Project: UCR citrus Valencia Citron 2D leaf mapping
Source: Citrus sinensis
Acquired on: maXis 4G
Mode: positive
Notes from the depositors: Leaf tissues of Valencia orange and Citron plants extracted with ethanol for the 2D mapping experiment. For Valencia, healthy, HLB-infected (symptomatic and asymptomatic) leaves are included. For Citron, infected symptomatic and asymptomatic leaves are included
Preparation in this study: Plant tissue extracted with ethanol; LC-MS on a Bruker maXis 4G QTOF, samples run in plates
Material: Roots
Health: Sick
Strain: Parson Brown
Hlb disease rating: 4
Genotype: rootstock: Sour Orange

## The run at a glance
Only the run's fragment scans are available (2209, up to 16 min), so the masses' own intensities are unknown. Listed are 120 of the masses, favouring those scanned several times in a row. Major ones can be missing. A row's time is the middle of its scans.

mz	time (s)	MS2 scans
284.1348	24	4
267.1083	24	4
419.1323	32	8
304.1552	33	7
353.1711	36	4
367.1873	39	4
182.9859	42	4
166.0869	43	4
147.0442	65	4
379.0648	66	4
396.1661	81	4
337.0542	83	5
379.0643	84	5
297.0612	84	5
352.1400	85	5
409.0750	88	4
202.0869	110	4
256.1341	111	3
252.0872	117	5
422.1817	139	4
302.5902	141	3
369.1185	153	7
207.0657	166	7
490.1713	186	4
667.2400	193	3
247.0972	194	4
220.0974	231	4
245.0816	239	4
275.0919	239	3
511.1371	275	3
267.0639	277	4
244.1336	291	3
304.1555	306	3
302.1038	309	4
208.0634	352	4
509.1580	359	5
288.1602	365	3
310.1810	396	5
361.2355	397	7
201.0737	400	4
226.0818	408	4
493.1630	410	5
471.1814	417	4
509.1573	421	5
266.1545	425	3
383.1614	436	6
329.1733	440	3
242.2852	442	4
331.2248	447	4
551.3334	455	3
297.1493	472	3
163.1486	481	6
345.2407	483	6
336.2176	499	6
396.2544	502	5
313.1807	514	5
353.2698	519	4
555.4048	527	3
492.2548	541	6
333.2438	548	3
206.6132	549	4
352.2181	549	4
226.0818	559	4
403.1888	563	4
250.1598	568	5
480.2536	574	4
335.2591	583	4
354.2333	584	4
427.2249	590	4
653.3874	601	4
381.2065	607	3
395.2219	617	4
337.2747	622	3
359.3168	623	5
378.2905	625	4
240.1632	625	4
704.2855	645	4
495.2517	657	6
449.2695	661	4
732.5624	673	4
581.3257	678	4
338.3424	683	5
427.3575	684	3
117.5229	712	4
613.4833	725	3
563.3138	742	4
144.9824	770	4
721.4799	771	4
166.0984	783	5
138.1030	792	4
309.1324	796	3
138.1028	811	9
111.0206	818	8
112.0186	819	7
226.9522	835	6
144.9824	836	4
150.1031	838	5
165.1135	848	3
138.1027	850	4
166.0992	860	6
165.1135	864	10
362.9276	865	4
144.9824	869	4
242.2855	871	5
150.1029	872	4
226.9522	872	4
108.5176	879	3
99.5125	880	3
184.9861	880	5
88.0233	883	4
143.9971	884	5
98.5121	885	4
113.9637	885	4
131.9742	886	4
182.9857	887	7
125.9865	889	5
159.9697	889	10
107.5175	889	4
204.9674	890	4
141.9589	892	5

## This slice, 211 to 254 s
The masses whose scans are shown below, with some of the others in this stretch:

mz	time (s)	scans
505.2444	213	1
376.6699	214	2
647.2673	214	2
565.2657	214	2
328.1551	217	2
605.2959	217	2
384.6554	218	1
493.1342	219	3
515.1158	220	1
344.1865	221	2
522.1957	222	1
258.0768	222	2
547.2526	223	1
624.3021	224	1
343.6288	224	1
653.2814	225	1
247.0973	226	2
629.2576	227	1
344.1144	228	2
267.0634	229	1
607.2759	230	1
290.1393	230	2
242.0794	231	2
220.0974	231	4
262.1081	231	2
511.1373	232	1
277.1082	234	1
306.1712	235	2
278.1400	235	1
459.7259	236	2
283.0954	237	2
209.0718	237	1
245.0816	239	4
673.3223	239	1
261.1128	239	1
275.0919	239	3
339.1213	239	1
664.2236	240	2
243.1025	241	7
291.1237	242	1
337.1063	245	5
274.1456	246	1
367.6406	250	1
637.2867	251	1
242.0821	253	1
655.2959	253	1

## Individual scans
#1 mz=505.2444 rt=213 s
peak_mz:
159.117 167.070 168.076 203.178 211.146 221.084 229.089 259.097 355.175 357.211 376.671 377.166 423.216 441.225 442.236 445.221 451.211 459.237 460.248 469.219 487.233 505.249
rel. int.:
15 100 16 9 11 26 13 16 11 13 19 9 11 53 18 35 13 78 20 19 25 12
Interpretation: The ion is C27H37O9+.
Annotated peaks: 505.249: precursor | 487.233: C27H35O8+ (loss of H2O) | 460.248: C26H36O7+• | 459.237: C26H35O7+ (loss of CH2O2) | 451.211: C27H31O6+ (loss of 3 H2O) | 442.236: C26H34O6+• | 423.216: C26H31O5+ | 355.175: C18H27O7+ | 259.097: C15H15O4+ | 167.070: C9H11O3+ | 159.117: C12H15+

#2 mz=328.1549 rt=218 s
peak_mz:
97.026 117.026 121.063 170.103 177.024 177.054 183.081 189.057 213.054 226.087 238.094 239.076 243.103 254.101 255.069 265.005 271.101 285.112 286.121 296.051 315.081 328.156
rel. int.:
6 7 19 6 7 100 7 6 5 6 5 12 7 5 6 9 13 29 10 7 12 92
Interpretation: The ion is C19H22NO4+.
Annotated peaks: 328.156: precursor | 285.112: C17H17O4+ (loss of C2H5N) | 243.103: C15H15O3+ (loss of C4H7NO) | 226.087: C14H12NO2+ | 213.054: C13H9O3+ | 183.081: C13H11O+ | 177.054: C10H9O3+

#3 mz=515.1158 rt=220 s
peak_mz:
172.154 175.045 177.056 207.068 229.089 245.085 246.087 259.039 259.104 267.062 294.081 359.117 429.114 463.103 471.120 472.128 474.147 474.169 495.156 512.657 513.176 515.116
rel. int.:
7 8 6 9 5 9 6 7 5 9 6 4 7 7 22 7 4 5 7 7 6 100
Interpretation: Ion formula probably C23H24NaO12+. This ion alone may not settle the call.

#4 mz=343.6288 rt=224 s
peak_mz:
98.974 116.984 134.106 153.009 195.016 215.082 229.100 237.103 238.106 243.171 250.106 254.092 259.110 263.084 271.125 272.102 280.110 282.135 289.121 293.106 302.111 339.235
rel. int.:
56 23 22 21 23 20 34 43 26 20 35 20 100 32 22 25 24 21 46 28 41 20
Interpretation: No formula scored well. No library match.

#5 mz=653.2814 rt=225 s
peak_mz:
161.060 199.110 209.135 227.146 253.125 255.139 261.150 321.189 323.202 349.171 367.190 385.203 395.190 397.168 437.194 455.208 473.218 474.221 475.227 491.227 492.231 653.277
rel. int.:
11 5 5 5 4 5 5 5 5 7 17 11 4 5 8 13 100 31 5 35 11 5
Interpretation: Mass differences fit C6H10O5 to 491.227, C6H12O6 to 473.218. No formula scored well. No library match.

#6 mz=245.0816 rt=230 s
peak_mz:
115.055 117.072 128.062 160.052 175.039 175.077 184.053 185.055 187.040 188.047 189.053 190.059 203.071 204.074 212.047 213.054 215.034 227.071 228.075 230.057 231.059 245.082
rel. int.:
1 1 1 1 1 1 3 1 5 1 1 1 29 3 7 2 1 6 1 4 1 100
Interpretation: The ion is C14H13O4+.
Annotated peaks: 245.082: precursor | 230.057: C13H10O4+• | 227.071: C14H11O3+ (loss of H2O) | 212.047: C13H8O3+• | 203.071: C12H11O3+ (loss of C2H2O) | 187.040: C11H7O3+ (loss of C3H6O)

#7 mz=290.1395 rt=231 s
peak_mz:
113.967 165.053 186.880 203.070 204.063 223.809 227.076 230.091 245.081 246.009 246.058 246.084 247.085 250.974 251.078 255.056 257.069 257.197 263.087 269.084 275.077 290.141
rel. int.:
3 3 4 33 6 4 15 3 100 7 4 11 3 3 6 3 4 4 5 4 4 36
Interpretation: The ion is C16H20NO4+.
Annotated peaks: 290.141: precursor | 245.081: C14H13O4+ (loss of C2H7N) | 203.070: C12H11O3+ (loss of C4H9NO)

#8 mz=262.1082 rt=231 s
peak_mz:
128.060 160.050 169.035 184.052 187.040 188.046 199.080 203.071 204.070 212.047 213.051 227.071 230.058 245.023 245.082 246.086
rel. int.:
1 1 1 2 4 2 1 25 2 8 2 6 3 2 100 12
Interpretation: The ion is C14H16NO4+.
Annotated peaks: 245.082: C14H13O4+ (loss of NH3) | 227.071: C14H11O3+ (loss of H2O + NH3) | 203.071: C12H11O3+ (loss of C2H5NO)

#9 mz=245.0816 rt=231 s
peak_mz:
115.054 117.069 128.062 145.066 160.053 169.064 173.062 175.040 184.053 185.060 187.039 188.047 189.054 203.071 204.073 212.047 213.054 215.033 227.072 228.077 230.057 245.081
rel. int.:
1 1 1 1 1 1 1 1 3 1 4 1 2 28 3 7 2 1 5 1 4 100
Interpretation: Ion C14H13O4+, likely [M+H]+ of C14H12O4; structure open.
Annotated peaks: 245.081: precursor | 230.057: C13H10O4+• | 213.054: C13H9O3+ (loss of CH4O) | 212.047: C13H8O3+• | 203.071: C12H11O3+ (loss of C2H2O) | 189.054: C11H9O3+ (loss of C3H4O) | 187.039: C11H7O3+ (loss of C3H6O) | 184.053: C12H8O2+•
Chance of each structure for C14H12O4 [M+H]+: 7-methoxy-8-[(E)-3-oxobut-1-enyl]chromen-2-one, COc1ccc2ccc(=O)oc2c1C=CC(C)=O (0.12) | Suberenone, COc1cc2oc(=O)ccc2cc1C=CC(C)=O (0.07) | other (0.81)

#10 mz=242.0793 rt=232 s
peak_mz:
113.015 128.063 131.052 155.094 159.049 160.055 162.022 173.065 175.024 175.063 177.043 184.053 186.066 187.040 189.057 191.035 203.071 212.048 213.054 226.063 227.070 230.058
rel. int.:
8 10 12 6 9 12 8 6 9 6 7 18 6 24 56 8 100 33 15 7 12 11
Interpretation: Ion formula probably C12H13NNaO3+. A better scan would help confirm this.

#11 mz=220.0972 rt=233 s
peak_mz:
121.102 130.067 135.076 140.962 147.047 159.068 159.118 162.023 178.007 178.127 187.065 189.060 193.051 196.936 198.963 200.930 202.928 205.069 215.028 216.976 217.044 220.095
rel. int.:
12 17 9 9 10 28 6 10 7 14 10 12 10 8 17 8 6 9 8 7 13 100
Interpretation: Low-mass fragments fit 121.102 C9H13+. No formula scored well. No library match.

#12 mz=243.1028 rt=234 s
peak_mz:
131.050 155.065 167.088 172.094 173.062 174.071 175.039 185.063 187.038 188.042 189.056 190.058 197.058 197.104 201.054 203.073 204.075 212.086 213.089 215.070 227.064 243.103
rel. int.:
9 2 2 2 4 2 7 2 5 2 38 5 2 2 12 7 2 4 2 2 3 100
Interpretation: The ion is C15H15O3+. A better scan would help confirm this.

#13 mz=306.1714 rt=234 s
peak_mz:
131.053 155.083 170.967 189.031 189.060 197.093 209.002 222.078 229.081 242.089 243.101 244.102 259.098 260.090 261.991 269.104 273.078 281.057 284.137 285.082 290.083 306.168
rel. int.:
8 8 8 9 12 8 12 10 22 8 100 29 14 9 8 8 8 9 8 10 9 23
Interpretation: The ion is C17H24NO4+. A better scan would help confirm this.

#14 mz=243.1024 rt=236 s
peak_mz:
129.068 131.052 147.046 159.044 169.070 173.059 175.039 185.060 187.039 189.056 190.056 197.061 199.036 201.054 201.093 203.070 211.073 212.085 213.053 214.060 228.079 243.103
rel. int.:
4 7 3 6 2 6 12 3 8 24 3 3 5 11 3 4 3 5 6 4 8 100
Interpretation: The ion is C15H15O3+.
Annotated peaks: 243.103: precursor | 228.079: C14H12O3+• | 203.070: C12H11O3+ (loss of C3H4) | 201.054: C12H9O3+ (loss of C3H6) | 189.056: C11H9O3+ (loss of C4H6) | 187.039: C11H7O3+ (loss of C4H8) | 185.060: C12H9O2+ (loss of C3H6O) | 175.039: C10H7O3+ (loss of C5H8) | 159.044: C10H7O2+ (loss of C5H8O)

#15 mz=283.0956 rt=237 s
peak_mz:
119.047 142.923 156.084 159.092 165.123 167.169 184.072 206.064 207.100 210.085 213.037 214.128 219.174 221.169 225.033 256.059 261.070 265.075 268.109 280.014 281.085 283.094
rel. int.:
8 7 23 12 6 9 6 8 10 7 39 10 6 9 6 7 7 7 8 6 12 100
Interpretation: Ion formula probably C15H16NaO4+. This ion alone may not settle the call.

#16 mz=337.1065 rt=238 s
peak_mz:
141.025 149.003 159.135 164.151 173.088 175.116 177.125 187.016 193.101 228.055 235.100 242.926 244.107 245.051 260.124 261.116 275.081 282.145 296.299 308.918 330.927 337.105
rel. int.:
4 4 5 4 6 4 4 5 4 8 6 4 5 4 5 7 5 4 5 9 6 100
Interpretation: Ion formula probably C18H18NaO5+. A better scan would help confirm this.

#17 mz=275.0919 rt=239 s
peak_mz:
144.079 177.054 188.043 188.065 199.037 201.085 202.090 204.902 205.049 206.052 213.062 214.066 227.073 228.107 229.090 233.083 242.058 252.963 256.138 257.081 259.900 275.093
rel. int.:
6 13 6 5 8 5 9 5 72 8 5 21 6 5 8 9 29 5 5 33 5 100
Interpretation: The ion is C15H15O5+. A better scan would help confirm this.
Annotated peaks: 275.093: precursor | 257.081: C15H13O4+ (loss of H2O) | 242.058: C14H10O4+• | 205.049: C11H9O4+ (loss of C4H6O) | 177.054: C10H9O3+ (loss of C5H6O2)
Chance of each structure for C15H16O6 [M+H-H2O]+: CCC1C(=O)OC23C=CC4C(C(=O)OC)=COC(OC12)C43 (0.28) | other (0.72)

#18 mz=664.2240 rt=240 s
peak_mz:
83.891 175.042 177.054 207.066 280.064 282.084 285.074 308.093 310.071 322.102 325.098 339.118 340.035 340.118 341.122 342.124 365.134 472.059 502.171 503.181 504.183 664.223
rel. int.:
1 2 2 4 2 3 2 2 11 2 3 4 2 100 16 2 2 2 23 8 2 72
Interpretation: Mass differences fit C6H10O5 to 502.171, C12H20O10 to 340.118. No formula scored well. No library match.

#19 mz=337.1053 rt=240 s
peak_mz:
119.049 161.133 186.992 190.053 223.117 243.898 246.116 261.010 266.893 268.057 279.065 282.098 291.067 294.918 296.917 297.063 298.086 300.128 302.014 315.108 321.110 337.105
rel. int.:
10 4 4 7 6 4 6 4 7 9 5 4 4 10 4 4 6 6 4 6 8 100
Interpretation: Ion formula probably C18H18NaO5+. A better scan would help confirm this.

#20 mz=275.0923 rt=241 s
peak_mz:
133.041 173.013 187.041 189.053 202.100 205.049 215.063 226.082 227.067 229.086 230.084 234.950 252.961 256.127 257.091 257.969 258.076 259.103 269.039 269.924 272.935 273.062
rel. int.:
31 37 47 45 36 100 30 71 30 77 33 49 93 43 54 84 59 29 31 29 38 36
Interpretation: Mass differences fit CH2O2 to 229.086. No formula scored well. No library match.

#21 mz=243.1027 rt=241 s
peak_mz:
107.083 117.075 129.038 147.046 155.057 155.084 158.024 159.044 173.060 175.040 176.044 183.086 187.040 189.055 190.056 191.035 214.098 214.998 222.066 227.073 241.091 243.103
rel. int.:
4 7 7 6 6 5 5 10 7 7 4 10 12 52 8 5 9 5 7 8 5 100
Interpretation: The ion is C15H15O3+. Likely class: Coumarins and derivatives.
Annotated peaks: 243.103: precursor | 214.098: C14H14O2+• | 189.055: C11H9O3+ (loss of C4H6) | 187.040: C11H7O3+ (loss of C4H8) | 175.040: C10H7O3+ (loss of C5H8) | 173.060: C11H9O2+ (loss of C4H6O) | 159.044: C10H7O2+ (loss of C5H8O)

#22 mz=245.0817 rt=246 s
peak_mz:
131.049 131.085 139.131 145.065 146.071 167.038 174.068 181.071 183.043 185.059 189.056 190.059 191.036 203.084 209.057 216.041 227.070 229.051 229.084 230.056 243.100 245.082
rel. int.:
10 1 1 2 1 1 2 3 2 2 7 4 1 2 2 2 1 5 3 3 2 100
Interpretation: The ion is C14H13O4+.

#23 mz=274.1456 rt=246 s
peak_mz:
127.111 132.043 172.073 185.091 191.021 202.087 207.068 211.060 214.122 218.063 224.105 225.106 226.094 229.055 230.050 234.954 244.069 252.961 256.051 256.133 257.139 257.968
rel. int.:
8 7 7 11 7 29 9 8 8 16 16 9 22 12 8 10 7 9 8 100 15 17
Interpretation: Ion C16H20NO3+, likely [M+H]+ of C16H19NO3; structure open. A better scan would help confirm this.
Annotated peaks: 256.133: C16H18NO2+ (loss of H2O) | 214.122: C14H16NO+ (loss of C2H4O2) | 202.087: C12H12NO2+ (loss of C4H8O) | 127.111: C8H15O+

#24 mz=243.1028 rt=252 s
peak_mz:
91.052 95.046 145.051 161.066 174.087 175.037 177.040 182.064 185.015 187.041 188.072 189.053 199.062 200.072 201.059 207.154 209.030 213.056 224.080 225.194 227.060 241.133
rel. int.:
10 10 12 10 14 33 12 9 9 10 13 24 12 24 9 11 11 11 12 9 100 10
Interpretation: The ion is C15H15O3+. A better scan would help confirm this.

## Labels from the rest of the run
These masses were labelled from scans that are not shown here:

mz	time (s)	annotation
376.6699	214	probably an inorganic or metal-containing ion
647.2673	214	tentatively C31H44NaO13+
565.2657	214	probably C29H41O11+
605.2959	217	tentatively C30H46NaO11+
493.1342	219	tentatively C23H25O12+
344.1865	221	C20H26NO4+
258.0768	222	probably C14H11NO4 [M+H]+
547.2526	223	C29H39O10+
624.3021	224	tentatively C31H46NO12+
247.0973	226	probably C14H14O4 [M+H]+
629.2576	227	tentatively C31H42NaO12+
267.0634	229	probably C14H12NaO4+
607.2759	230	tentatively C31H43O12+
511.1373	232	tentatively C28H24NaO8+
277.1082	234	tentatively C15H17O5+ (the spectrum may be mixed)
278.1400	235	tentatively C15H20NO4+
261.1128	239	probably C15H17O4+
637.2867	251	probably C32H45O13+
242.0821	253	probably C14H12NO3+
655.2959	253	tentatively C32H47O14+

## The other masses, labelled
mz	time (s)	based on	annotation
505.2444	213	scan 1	C27H37O9+
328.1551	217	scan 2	C19H22NO4+
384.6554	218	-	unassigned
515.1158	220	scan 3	tentatively C23H24NaO12+
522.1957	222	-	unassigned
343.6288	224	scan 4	unassigned
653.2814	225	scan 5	unassigned
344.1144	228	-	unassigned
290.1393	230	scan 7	C16H20NO4+
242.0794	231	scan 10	tentatively C12H13NNaO3+
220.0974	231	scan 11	unassigned
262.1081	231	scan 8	C14H16NO4+
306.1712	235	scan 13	probably C17H24NO4+
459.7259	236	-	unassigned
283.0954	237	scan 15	tentatively C15H16NaO4+
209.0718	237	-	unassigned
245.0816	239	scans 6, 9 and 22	probably C14H12O4 [M+H]+
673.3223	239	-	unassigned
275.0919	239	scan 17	probably C15H15O5+
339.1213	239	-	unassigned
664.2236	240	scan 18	unassigned
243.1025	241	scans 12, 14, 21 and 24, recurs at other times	probably C15H15O3+ (perhaps background, or a peak's tail)
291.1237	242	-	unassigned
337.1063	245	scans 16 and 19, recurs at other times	tentatively C18H18NaO5+ (perhaps background, or a peak's tail)
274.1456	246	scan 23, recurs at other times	probably C16H19NO3 [M+H]+ (perhaps background, or a peak's tail)
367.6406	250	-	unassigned